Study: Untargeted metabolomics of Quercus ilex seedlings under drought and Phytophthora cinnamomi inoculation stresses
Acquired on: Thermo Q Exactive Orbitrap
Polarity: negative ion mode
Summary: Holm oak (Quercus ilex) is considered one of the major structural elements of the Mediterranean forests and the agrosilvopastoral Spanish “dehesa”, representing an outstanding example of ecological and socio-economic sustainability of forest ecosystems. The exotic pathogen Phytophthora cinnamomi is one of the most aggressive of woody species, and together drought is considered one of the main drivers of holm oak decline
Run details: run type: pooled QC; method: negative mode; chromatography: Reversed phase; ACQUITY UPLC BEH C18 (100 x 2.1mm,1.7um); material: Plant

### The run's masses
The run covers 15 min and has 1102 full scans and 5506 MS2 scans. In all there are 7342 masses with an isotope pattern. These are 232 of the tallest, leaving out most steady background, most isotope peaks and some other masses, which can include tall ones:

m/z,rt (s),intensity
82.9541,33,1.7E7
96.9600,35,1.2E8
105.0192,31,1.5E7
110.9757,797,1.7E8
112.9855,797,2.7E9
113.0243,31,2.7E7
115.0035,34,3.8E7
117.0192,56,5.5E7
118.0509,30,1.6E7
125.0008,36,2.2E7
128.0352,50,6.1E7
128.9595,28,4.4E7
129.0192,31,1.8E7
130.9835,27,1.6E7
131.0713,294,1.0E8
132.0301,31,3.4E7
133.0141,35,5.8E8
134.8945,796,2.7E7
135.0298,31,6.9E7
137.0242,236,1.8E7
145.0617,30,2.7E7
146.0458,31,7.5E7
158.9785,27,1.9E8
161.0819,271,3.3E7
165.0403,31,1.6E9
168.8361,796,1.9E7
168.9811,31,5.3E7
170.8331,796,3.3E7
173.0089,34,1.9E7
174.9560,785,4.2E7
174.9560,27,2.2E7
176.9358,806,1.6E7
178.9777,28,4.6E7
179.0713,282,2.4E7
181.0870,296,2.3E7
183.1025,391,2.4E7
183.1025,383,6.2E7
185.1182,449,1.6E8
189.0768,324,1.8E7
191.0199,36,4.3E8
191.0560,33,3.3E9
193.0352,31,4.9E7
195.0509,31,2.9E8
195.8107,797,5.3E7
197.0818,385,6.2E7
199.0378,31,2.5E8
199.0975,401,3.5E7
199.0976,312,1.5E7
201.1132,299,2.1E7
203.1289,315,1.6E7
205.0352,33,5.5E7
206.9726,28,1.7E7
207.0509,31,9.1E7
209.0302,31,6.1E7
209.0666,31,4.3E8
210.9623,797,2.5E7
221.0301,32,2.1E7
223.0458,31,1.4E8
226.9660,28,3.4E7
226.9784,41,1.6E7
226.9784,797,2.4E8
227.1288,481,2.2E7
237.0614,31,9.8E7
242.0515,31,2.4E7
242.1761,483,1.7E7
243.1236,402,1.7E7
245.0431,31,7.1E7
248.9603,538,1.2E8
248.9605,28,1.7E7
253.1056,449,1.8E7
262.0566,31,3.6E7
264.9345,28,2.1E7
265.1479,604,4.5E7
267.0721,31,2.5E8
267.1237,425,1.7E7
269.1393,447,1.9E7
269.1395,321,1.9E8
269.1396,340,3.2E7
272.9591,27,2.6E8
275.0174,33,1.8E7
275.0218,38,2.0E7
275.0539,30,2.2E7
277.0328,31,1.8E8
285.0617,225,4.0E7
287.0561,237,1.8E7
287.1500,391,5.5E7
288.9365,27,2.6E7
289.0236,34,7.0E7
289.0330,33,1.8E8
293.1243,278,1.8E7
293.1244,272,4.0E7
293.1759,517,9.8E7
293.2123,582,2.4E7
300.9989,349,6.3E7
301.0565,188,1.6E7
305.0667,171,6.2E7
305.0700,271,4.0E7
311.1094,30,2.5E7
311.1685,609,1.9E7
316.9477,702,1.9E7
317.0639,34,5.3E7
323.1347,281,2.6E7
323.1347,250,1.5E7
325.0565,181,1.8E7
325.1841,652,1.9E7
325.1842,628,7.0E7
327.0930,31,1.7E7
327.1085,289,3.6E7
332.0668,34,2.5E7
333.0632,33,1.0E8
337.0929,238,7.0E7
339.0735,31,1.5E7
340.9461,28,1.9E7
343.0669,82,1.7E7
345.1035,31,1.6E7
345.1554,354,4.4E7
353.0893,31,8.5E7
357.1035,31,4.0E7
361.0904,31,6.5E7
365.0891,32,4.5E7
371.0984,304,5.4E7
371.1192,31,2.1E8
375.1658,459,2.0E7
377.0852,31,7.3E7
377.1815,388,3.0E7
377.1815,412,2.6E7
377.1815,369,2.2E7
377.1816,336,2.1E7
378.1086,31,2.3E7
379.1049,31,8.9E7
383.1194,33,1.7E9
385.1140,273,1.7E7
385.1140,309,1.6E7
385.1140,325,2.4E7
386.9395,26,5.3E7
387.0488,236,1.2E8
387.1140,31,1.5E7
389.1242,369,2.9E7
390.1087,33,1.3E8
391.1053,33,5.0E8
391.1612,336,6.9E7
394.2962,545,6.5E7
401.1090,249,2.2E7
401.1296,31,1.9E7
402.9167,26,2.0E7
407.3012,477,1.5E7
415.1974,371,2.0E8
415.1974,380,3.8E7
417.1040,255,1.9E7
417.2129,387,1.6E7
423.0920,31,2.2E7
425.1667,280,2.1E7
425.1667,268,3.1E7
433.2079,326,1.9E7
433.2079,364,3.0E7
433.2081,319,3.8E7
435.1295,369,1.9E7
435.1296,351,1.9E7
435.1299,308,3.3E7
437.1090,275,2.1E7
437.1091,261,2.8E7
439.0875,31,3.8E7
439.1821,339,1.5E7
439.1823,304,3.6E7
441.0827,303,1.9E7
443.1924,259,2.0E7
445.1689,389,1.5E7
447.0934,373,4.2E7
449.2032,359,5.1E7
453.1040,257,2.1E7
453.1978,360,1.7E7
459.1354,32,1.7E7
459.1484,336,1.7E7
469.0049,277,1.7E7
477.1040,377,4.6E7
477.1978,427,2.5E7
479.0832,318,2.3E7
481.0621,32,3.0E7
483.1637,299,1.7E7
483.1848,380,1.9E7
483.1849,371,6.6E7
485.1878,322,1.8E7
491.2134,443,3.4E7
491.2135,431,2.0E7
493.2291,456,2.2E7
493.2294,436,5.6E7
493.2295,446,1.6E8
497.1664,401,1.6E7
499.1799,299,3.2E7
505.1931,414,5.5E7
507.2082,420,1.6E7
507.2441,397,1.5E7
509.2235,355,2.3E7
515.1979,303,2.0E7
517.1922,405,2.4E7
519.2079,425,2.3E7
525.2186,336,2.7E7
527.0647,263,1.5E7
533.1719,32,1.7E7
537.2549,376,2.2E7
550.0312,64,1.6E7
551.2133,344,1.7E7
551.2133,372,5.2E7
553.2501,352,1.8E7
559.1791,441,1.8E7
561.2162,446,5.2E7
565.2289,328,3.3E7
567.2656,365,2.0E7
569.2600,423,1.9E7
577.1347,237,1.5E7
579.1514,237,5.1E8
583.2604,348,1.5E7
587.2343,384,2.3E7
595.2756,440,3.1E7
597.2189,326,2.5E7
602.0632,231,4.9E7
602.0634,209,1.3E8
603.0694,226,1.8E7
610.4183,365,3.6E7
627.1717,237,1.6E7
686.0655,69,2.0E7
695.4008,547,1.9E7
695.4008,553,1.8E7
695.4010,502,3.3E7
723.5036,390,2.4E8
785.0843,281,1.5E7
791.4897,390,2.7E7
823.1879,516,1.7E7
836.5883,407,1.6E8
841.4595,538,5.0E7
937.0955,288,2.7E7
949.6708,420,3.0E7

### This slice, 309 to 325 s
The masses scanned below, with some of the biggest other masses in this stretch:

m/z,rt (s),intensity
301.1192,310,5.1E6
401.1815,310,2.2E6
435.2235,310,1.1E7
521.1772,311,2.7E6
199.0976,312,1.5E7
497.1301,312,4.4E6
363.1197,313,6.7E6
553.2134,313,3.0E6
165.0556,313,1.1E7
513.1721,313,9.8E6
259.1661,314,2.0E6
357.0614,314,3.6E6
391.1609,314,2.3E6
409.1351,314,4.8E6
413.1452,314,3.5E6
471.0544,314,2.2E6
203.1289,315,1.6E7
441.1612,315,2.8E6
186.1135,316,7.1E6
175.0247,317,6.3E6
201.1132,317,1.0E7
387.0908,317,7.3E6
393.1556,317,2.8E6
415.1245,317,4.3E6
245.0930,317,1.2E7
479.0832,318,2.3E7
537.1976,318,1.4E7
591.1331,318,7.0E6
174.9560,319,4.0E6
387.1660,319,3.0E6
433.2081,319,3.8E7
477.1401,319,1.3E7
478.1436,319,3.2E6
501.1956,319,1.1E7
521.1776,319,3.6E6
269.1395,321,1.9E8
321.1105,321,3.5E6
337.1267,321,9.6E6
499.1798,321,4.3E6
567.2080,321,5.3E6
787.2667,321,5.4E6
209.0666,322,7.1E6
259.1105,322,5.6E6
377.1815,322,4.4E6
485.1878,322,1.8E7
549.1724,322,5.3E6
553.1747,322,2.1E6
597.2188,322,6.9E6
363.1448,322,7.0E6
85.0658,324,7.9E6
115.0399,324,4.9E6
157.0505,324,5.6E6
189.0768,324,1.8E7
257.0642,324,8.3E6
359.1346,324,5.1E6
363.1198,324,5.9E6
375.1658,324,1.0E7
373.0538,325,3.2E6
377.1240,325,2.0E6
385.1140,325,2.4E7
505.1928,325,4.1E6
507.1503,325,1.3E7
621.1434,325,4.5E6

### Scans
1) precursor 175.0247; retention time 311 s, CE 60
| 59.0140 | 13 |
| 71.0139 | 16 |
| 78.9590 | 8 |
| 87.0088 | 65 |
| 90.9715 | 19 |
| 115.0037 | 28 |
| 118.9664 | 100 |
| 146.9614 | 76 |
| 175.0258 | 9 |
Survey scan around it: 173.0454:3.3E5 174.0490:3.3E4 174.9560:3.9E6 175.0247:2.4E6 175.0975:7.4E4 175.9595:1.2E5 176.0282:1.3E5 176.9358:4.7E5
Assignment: Composition C6H7O6-; not identified further. Much of the strong signal is not assigned to this ion. The spectrum may be mixed.

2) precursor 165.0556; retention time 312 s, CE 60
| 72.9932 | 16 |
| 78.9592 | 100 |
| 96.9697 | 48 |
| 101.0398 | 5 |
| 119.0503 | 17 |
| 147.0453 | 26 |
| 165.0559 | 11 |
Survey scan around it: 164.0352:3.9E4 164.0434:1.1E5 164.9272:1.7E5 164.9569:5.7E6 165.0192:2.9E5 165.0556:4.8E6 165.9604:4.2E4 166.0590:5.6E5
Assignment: Composition C9H9O3-; not identified further. Much of the strong signal is not assigned to this ion. The spectrum may be mixed.

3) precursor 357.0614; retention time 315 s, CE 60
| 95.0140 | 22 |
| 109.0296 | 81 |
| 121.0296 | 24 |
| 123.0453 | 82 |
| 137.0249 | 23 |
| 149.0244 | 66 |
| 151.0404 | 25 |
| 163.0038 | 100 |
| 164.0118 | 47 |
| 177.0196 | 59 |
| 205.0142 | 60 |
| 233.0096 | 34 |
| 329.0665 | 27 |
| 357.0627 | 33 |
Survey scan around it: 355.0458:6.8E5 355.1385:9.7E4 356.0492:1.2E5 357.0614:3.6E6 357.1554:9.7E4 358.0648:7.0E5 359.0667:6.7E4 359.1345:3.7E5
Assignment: Composition C18H13O8-; not identified further. Estimated probability 1.00. Likely class: Flavonoids.
Fragment ions:
95.0140 = C5H3O2-
109.0296 = C6H5O2-
121.0296 = C7H5O2-
123.0453 = C7H7O2-
137.0249 = C7H5O3-
149.0244 = C8H5O3-
151.0404 = C8H7O3-
177.0196 = C9H5O4- (loss of C9H8O4)
329.0665 = C17H13O7- (loss of CO)
357.0627 = precursor

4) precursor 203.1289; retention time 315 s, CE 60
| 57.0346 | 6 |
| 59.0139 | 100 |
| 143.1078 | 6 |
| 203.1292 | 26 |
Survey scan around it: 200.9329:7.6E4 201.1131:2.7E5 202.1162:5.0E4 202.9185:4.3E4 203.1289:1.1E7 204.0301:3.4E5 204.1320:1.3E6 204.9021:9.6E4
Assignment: Composition C10H19O4-; not identified further. Estimated probability 1.00.
Fragment ions:
57.0346 = C3H5O- (loss of C7H14O3)
59.0139 = C2H3O2- (loss of C8H16O2)
143.1078 = C8H15O2- (loss of C2H4O2)
203.1292 = precursor

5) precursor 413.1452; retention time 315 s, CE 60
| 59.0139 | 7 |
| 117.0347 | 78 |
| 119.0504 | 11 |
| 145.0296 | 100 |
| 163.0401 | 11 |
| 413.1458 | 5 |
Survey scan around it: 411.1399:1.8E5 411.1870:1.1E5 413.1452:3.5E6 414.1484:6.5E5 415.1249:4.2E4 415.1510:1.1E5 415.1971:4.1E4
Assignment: Composition C19H25O10-; not identified further. Estimated probability 1.00.
Fragment ions:
59.0139 = C2H3O2-
117.0347 = C8H5O-
119.0504 = C8H7O-
145.0296 = C9H5O2-
163.0401 = C9H7O3-
413.1458 = precursor

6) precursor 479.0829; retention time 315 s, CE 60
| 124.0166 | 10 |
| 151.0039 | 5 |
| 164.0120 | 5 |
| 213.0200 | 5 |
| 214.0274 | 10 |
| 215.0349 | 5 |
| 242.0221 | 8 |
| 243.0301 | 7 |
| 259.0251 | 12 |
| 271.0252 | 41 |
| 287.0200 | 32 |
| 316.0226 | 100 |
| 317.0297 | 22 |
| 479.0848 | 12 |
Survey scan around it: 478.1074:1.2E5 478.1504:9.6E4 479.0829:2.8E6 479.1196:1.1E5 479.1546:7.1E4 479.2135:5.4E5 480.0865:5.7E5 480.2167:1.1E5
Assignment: [M-H]- of Myricetin-3-O-galactoside (C21H20O13); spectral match. O=c1c(OC2OC(CO)C(O)C(O)C2O)c(-c2cc(O)c(O)c(O)c2)oc2cc(O)cc(O)c12 Regioisomers cannot be ruled out by MS2. (Phenylpropanoids and polyketides > Flavonoids).
Fragment ions:
124.0166 = C6H4O3-•
215.0349 = C12H7O4-
243.0301 = C13H7O5-
259.0251 = C13H7O6-
316.0226 = C15H8O8-•
317.0297 = C15H9O8- (loss of C6H10O5)
479.0848 = precursor

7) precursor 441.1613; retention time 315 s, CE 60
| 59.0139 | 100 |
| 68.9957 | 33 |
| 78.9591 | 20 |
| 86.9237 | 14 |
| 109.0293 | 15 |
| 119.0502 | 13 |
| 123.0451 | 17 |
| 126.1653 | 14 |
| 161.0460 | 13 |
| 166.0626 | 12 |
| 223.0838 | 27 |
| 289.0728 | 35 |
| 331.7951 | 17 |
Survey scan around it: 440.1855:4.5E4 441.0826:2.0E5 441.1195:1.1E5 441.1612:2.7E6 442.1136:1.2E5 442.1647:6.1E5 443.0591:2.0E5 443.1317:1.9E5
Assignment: Ion formula probably C17H29O13-.

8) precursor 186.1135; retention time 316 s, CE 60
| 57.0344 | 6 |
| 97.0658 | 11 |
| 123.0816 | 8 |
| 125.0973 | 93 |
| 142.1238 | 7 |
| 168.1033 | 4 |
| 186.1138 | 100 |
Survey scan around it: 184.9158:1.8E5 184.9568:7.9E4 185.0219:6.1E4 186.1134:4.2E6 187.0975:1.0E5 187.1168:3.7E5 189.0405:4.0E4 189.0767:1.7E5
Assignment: [M-H]- of C9H17NO3; best candidate, uncertain: 9-amino-9-oxononanoic acid, NC(=O)CCCCCCCC(=O)O. Estimated probability 0.60.
Chance of each structure for C9H17NO3 [M-H]-:
9-amino-9-oxononanoic acid, NC(=O)CCCCCCCC(=O)O, p=60%
8-amino-2-methyl-8-oxooctanoic acid, CC(CCCCCC(N)=O)C(=O)O, p=4%
other, p=36%
Fragment ions:
57.0344 = C3H5O- (loss of C6H11NO2)
97.0658 = C6H9O- (loss of C3H7NO2)
123.0816 = C8H11O- (loss of CH5NO2)
125.0973 = C8H13O- (loss of CH3NO2)
142.1238 = C8H16NO- (loss of CO2)
168.1033 = C9H14NO2- (loss of H2O)
186.1138 = precursor

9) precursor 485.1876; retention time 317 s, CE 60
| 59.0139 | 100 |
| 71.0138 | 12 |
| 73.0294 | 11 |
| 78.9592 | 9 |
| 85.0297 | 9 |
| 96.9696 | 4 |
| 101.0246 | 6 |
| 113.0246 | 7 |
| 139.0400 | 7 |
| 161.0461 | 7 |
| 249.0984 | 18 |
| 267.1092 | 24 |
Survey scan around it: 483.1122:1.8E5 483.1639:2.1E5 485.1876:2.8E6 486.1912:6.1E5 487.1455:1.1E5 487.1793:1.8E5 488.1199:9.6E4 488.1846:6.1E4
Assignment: Ion formula probably C19H33O14-. Estimated probability 0.89.
Fragment ions:
59.0139 = C2H3O2-
71.0138 = C3H3O2-
73.0294 = C3H5O2-
85.0297 = C4H5O2-
101.0246 = C4H5O3-
113.0246 = C5H5O3-
139.0400 = C7H7O3-
161.0461 = C6H9O5-
249.0984 = C10H17O7-
267.1092 = C10H19O8-

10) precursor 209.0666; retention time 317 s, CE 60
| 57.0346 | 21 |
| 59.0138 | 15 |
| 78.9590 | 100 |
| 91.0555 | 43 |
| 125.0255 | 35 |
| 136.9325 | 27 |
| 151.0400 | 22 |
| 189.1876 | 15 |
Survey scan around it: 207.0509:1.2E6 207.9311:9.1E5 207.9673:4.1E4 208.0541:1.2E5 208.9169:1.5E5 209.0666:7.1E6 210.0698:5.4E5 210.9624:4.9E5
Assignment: Ion formula probably C7H13O7-. A better scan would help confirm this. Much of the strong signal is not assigned to this ion.

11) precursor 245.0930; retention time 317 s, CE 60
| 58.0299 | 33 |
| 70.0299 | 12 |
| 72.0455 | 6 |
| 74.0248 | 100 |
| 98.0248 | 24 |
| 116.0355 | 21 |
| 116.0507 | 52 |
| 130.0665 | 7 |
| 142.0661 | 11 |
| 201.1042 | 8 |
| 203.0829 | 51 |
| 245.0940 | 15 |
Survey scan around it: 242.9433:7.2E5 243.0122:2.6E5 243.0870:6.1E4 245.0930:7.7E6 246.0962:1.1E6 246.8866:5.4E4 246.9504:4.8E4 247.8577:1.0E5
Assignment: Neutral formula C13H14N2O3 ([M-H]-); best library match N-Acetyltryptophan, SMILES CC(=O)NC(Cc1c[nH]c2ccccc12)C(=O)O. Belongs to Organic acids and derivatives > Carboxylic acids and derivatives.
Fragment ions:
58.0299 = C2H4NO- (loss of C11H9NO2)
70.0299 = C3H4NO- (loss of C10H9NO2)
72.0455 = C3H6NO- (loss of C10H7NO2)
74.0248 = C2H4NO2- glycinate
98.0248 = C4H4NO2- (loss of C9H9NO)
116.0355 = C4H6NO3- (loss of C9H7N)
116.0507 = C8H6N- (loss of C5H7NO3)
130.0665 = C9H8N- (loss of C4H5NO3)
142.0661 = C10H8N- (loss of C3H5NO3)
201.1042 = C12H13N2O- (loss of CO2)
203.0829 = C11H11N2O2- (loss of C2H2O)
245.0940 = precursor

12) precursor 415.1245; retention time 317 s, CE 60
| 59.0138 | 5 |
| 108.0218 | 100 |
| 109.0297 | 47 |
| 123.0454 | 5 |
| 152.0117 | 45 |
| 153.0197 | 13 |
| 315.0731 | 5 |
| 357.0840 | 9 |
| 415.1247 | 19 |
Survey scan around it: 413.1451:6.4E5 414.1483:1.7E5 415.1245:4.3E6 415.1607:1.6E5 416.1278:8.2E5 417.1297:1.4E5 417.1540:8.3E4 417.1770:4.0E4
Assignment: C18H23O11-; most likely C18H24O11 as [M-H]-. No structure assigned. Estimated probability 0.99.
Fragment ions:
59.0138 = C2H3O2-
108.0218 = C6H4O2-•
109.0297 = C6H5O2-
123.0454 = C7H7O2-
152.0117 = C7H4O4-•
153.0197 = C7H5O4-
315.0731 = C13H15O9- (loss of C5H8O2)
357.0840 = C15H17O10- (loss of C3H6O)
415.1247 = precursor

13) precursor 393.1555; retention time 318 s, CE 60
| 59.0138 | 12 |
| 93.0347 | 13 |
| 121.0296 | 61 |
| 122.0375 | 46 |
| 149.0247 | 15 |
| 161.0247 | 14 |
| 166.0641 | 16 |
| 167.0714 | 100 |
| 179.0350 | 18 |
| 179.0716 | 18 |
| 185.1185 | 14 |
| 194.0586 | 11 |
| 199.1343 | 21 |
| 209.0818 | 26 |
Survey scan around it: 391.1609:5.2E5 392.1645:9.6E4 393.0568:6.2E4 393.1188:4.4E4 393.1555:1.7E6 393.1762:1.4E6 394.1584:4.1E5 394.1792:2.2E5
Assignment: Composition C20H25O8-; not identified further. Estimated probability 0.96.
Fragment ions:
59.0138 = C2H3O2-
93.0347 = C6H5O-
121.0296 = C7H5O2-
122.0375 = C7H6O2-•
149.0247 = C8H5O3-
161.0247 = C9H5O3-
166.0641 = C9H10O3-•
167.0714 = C9H11O3-
179.0350 = C9H7O4-
179.0716 = C10H11O3-
185.1185 = C10H17O3-
194.0586 = C10H10O4-•
199.1343 = C11H19O3- (loss of C9H6O5)
209.0818 = C11H13O4- (loss of C9H12O4)

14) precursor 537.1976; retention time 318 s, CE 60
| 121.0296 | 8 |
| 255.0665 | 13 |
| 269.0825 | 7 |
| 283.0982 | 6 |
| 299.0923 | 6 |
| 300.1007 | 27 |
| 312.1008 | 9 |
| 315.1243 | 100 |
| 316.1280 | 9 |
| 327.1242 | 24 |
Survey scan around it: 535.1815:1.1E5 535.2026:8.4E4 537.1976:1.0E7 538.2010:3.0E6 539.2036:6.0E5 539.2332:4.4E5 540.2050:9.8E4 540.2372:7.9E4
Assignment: Composition C26H33O12-; not identified further. Estimated probability 0.98.
Fragment ions:
121.0296 = C7H5O2-
255.0665 = C15H11O4-
269.0825 = C16H13O4-
283.0982 = C17H15O4-
299.0923 = C17H15O5-
300.1007 = C17H16O5-•
315.1243 = C18H19O5-
327.1242 = C19H19O5-

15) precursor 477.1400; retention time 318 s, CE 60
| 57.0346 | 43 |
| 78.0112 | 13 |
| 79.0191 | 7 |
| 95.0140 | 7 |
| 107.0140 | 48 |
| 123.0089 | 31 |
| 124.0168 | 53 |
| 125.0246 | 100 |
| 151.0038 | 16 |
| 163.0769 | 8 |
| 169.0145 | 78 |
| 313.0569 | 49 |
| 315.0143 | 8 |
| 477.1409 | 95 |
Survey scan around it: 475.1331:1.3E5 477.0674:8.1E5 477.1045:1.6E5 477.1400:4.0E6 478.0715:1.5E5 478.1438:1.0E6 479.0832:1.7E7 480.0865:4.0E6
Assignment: Composition C23H25O11-; not identified further. Estimated probability 1.00.
Fragment ions:
57.0346 = C3H5O-
79.0191 = C5H3O-
95.0140 = C5H3O2-
124.0168 = C6H4O3-•
125.0246 = C6H5O3-
163.0769 = C10H11O2-
169.0145 = C7H5O5-
313.0569 = C13H13O9- (loss of C10H12O2)
477.1409 = precursor

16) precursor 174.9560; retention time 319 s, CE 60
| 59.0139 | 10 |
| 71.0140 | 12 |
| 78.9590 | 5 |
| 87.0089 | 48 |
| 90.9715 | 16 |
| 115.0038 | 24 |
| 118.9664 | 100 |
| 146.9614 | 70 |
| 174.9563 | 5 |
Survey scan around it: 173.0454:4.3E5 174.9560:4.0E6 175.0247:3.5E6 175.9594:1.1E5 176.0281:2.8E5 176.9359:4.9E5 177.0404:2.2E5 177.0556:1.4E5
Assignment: Likely calcium adduct ion: CaC3H3O6-. Estimated probability 0.89.

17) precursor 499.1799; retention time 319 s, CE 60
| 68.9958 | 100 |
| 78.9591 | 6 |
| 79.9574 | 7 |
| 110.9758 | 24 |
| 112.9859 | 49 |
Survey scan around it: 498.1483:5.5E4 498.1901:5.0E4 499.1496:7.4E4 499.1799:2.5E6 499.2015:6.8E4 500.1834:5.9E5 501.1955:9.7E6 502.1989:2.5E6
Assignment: Ion formula probably C21H32NaO12-. Another ion of the same compound would help confirm this. Estimated probability 0.65.
Fragment ions:
68.9958 = CH2NaO2-
112.9859 = C2H2NaO4-

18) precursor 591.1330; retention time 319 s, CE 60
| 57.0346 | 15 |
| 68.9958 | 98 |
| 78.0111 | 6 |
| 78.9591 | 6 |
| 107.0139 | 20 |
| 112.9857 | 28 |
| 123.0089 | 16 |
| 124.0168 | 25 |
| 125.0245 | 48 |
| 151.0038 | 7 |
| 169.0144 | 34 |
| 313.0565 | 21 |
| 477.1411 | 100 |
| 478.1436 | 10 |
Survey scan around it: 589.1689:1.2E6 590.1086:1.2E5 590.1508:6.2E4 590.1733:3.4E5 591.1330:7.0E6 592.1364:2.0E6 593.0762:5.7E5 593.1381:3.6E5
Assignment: [M+CF3COO]- of C23H26O11; a weak lead is Lindleyin, CC(=O)CCc1ccc(OC2OC(COC(=O)c3cc(O)c(O)c(O)c3)C(O)C(O)C2O)cc1 or something close to it. Another ion of the same compound would help confirm this. Estimated probability 0.51.
Fragment ions:
57.0346 = C3H5O-
68.9958 = CF3-
112.9857 = C2F3O2-
124.0168 = C6H4O3-•
125.0245 = C6H5O3-
169.0144 = C7H5O5-
313.0565 = C13H13O9-

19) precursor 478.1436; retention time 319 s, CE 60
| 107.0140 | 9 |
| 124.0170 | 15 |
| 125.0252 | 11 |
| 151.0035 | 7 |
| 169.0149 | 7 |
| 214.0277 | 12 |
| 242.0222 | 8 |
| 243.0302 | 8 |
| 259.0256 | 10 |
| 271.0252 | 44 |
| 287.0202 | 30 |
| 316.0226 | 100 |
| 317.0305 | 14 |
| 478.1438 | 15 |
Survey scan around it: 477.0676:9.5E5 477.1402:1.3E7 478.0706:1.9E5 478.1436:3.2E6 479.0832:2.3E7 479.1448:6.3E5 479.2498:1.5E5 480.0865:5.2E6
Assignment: [M-H]- of C23H26O11; a weak lead is Lindleyin, CC(=O)CCc1ccc(OC2OC(COC(=O)c3cc(O)c(O)c(O)c3)C(O)C(O)C2O)cc1 or something close to it. What was isolated is the M+1 isotope of that ion. Estimated probability 0.51.

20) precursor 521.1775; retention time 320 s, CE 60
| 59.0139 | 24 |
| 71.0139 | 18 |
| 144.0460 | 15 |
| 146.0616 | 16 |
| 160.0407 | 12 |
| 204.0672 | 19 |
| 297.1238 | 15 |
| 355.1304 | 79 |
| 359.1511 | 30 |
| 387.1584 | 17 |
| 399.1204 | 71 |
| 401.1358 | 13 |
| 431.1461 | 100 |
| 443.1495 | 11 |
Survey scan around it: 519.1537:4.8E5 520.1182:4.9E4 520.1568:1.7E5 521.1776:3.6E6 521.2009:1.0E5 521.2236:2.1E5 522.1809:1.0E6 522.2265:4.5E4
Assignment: Low-mass fragments fit 71.0139 C3H3O2-, 59.0139 C2H3O2-. Formula: undetermined. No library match.

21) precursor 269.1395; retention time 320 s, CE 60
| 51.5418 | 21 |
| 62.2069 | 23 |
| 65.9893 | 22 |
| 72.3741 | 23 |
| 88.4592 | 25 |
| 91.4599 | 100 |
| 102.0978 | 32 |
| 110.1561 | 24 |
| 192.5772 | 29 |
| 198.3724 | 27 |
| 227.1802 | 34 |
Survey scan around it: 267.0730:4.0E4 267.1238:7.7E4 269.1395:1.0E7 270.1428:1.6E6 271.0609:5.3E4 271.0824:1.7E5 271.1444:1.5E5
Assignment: Ion formula probably C14H21O5-. Much of the strong signal is not assigned to this ion.

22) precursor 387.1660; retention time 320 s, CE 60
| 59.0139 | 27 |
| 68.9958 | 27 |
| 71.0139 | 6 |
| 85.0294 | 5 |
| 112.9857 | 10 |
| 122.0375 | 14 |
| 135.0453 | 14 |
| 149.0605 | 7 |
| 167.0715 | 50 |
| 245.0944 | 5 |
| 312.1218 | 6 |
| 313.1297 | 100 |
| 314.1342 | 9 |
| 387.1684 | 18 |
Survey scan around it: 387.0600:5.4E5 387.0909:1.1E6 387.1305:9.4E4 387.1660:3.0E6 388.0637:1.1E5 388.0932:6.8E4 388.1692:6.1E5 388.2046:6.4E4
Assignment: Composition C18H27O9-; not identified further. Estimated probability 0.98.
Fragment ions:
59.0139 = C2H3O2-
71.0139 = C3H3O2-
85.0294 = C4H5O2-
122.0375 = C7H6O2-•
135.0453 = C8H7O2-
149.0605 = C9H9O2-
167.0715 = C9H11O3-
313.1297 = C15H21O7- (loss of C3H6O2)
387.1684 = precursor

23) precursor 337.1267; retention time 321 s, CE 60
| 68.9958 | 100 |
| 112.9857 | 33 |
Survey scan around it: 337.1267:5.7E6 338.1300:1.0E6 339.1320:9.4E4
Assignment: Comes out with scan 21, and together they fit one molecule, C13H20O3, as [M+HCOO]- there and [M+HCOO+HCOONa]- here. So this ion is probably C15H22NaO7-.
Fragment ions:
68.9958 = CH2NaO2-
112.9857 = C2H2NaO4-

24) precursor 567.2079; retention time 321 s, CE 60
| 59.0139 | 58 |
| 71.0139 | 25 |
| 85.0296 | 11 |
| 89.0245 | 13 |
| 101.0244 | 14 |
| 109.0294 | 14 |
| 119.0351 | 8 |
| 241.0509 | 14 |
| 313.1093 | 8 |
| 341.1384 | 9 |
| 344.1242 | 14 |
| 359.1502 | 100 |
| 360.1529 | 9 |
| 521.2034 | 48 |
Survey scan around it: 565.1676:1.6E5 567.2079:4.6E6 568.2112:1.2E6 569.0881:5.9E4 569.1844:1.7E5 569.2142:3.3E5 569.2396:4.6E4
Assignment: Composition C27H35O13-; not identified further. Estimated probability 1.00. Likely class: Lignan glycosides.
Fragment ions:
59.0139 = C2H3O2-
71.0139 = C3H3O2-
85.0296 = C4H5O2-
89.0245 = C3H5O3-
101.0244 = C4H5O3-
109.0294 = C6H5O2-
119.0351 = C4H7O4-
241.0509 = C14H9O4-
313.1093 = C18H17O5-
359.1502 = C20H23O6-
521.2034 = C26H33O11- (loss of CH2O2)

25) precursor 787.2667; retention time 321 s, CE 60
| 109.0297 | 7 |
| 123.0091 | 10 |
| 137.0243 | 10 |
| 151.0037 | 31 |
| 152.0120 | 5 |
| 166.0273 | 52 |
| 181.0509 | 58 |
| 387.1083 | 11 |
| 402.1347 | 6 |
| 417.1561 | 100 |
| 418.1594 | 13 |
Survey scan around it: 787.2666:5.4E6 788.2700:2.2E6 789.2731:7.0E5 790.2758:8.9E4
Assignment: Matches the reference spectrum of Eleutheroside E. Formula C34H46O18, ion [M+HCOO]-, structure C1(Oc2c(OC)cc(C3OCC4C(c5cc(OC)c(OC6OC(CO)C(O)C(O)C6O)c(OC)c5)OCC34)cc2OC)OC(CO)C(O)C(O)C1O. Isomers are not excluded. (Lignans, neolignans and related compounds / Lignan glycosides).
Fragment ions:
109.0297 = C6H5O2-
137.0243 = C7H5O3-
166.0273 = C8H6O4-•
181.0509 = C9H9O4-
387.1083 = C20H19O8-
417.1561 = C22H25O8-

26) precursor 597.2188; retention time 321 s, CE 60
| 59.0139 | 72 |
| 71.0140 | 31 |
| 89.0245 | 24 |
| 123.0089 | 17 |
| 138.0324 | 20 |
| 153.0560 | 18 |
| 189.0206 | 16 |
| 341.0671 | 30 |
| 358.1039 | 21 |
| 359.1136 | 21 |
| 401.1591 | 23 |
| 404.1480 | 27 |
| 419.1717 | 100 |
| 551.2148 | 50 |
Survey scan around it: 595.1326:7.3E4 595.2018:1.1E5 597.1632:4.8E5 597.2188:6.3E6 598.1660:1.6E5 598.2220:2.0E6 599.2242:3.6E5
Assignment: Composition C28H37O14-; not identified further. Estimated probability 1.00. Likely class: Lignan glycosides.
Fragment ions:
59.0139 = C2H3O2-
71.0140 = C3H3O2-
89.0245 = C3H5O3-
138.0324 = C7H6O3-•
153.0560 = C8H9O3-
359.1136 = C19H19O7-
404.1480 = C21H24O8-•
419.1717 = C22H27O8- (loss of C6H10O6)
551.2148 = C27H35O12- (loss of CH2O2)

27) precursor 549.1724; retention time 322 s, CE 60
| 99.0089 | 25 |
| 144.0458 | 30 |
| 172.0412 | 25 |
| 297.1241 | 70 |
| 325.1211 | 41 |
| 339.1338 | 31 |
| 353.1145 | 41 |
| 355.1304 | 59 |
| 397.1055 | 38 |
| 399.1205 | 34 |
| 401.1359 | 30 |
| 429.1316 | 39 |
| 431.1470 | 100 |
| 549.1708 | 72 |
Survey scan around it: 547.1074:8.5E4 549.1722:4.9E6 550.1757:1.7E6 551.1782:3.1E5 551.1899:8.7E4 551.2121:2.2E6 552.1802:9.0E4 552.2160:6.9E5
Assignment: Low-mass fragments fit 99.0089 C4H3O3-. Formula: undetermined. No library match.

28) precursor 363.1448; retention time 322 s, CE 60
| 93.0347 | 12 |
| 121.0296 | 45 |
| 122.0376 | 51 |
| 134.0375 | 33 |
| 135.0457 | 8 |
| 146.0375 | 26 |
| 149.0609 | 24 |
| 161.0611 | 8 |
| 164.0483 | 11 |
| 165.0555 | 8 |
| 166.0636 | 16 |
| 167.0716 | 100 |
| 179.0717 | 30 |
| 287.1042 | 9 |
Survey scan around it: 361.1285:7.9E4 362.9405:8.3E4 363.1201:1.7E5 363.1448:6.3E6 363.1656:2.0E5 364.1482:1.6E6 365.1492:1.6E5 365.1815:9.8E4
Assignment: Likely COc1cc(C(O)C(CO)Oc2ccc(CCCO)cc2O)ccc1O (C19H24O7, [M-H]-). Estimated probability 0.72.
Chance of each structure for C19H24O7 [M-H]-:
COc1cc(C(O)C(CO)Oc2ccc(CCCO)cc2O)ccc1O, p=72%
other, p=28%
Fragment ions:
93.0347 = C6H5O-
121.0296 = C7H5O2-
122.0376 = C7H6O2-•
134.0375 = C8H6O2-•
135.0457 = C8H7O2-
146.0375 = C9H6O2-•
149.0609 = C9H9O2-
161.0611 = C10H9O2-
164.0483 = C9H8O3-•
165.0555 = C9H9O3- (loss of C10H14O4)
166.0636 = C9H10O3-•
167.0716 = C9H11O3- (loss of C10H12O4)
179.0717 = C10H11O3- (loss of C9H12O4)

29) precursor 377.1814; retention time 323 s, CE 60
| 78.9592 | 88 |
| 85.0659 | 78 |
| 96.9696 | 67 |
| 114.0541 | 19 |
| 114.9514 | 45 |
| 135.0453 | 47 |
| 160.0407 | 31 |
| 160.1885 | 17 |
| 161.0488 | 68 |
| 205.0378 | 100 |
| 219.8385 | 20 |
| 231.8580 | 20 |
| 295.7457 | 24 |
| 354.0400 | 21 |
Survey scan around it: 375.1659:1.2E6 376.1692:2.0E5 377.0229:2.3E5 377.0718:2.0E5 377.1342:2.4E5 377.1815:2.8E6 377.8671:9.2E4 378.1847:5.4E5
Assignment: Ion formula probably C17H29O9-. A better scan would help confirm this. Much of the strong signal is not assigned to this ion.

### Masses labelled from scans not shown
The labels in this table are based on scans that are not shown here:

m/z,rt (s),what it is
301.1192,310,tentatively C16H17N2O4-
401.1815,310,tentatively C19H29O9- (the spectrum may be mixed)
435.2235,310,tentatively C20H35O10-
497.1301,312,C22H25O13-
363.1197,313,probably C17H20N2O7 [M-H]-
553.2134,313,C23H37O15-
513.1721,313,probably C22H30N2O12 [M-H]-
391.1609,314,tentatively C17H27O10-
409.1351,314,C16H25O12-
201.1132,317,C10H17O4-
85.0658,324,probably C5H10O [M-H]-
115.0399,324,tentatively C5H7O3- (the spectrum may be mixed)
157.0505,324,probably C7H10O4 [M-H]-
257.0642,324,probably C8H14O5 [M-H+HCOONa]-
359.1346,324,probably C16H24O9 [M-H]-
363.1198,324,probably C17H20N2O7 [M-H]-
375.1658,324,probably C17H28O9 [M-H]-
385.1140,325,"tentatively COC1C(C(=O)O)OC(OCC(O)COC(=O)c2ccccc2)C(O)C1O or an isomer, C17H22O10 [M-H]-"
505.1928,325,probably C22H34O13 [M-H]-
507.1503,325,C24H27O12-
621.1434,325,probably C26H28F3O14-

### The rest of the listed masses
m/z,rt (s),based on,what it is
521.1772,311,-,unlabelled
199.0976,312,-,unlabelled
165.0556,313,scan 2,probably C9H9O3- (the spectrum may be mixed)
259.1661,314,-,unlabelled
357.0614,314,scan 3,C18H13O8-
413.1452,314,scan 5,C19H25O10-
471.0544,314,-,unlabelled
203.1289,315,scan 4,C10H19O4-
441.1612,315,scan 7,tentatively C17H29O13-
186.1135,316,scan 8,"tentatively 9-amino-9-oxononanoic acid, C9H17NO3 [M-H]-"
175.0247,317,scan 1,probably C6H7O6- (the spectrum may be mixed)
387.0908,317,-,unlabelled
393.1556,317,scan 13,C20H25O8-
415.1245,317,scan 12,probably C18H24O11 [M-H]-
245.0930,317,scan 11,"putatively N-Acetyltryptophan, C13H14N2O3 [M-H]-"
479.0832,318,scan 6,"putatively Myricetin-3-O-galactoside or an isomer, C21H20O13 [M-H]-"
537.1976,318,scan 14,C26H33O12-
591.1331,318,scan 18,"tentatively Lindleyin or an isomer, C23H26O11 [M+CF3COO]-"
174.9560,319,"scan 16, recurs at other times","probably a calcium adduct ion (perhaps background, or a peak's tail)"
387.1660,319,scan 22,C18H27O9-
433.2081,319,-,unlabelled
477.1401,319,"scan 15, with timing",probably [M-H]- of the molecule that gives 591.1331 (tentatively Lindleyin or an isomer)
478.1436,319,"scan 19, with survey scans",probably an isotope peak of 477.1401
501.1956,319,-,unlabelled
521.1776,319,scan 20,unlabelled
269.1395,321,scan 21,"tentatively C14H21O5- (the spectrum may be mixed), which with 259.1105 and 337.1267 fits [M+HCOO]- of C13H20O3"
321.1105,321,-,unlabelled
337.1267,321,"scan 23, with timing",probably [M+HCOO+HCOONa]- of the molecule that gives 269.1395 (tentatively C13H20O3)
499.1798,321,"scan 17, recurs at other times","tentatively C21H32NaO12- (perhaps background, or a peak's tail)"
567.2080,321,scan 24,C27H35O13-
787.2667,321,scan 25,"putatively Eleutheroside E or an isomer, C34H46O18 [M+HCOO]-"
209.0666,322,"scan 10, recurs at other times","tentatively C7H13O7- (the spectrum may be mixed) (perhaps background, or a peak's tail)"
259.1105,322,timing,probably [M+Cl]- of the molecule that gives 269.1395 (tentatively C13H20O3)
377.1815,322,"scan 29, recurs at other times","tentatively C17H29O9- (the spectrum may be mixed) (perhaps background, or a peak's tail)"
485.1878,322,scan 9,tentatively C19H33O14-
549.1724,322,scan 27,unlabelled
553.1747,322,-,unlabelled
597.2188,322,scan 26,C28H37O14-
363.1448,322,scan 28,"likely COc1cc(C(O)C(CO)Oc2ccc(CCCO)cc2O)ccc1O, C19H24O7 [M-H]-"
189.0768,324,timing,probably [M-H]- of the molecule that gives 257.0642 (C8H14O5)
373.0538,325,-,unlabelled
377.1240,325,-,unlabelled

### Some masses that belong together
- At 318 s, 2 masses probably come from one molecule, tentatively Lindleyin or an isomer (C23H26O11): 591.1331 [M+CF3COO]- and 477.1401 [M-H]-.
- At 321 s, 3 masses probably come from one molecule, C13H20O3: 269.1395 [M+HCOO]-, 259.1105 [M+Cl]- and 337.1267 [M+HCOO+HCOONa]-.
- At 324 s, 2 masses probably come from one molecule, C8H14O5: 257.0642 [M-H+HCOONa]- and 189.0768 [M-H]-.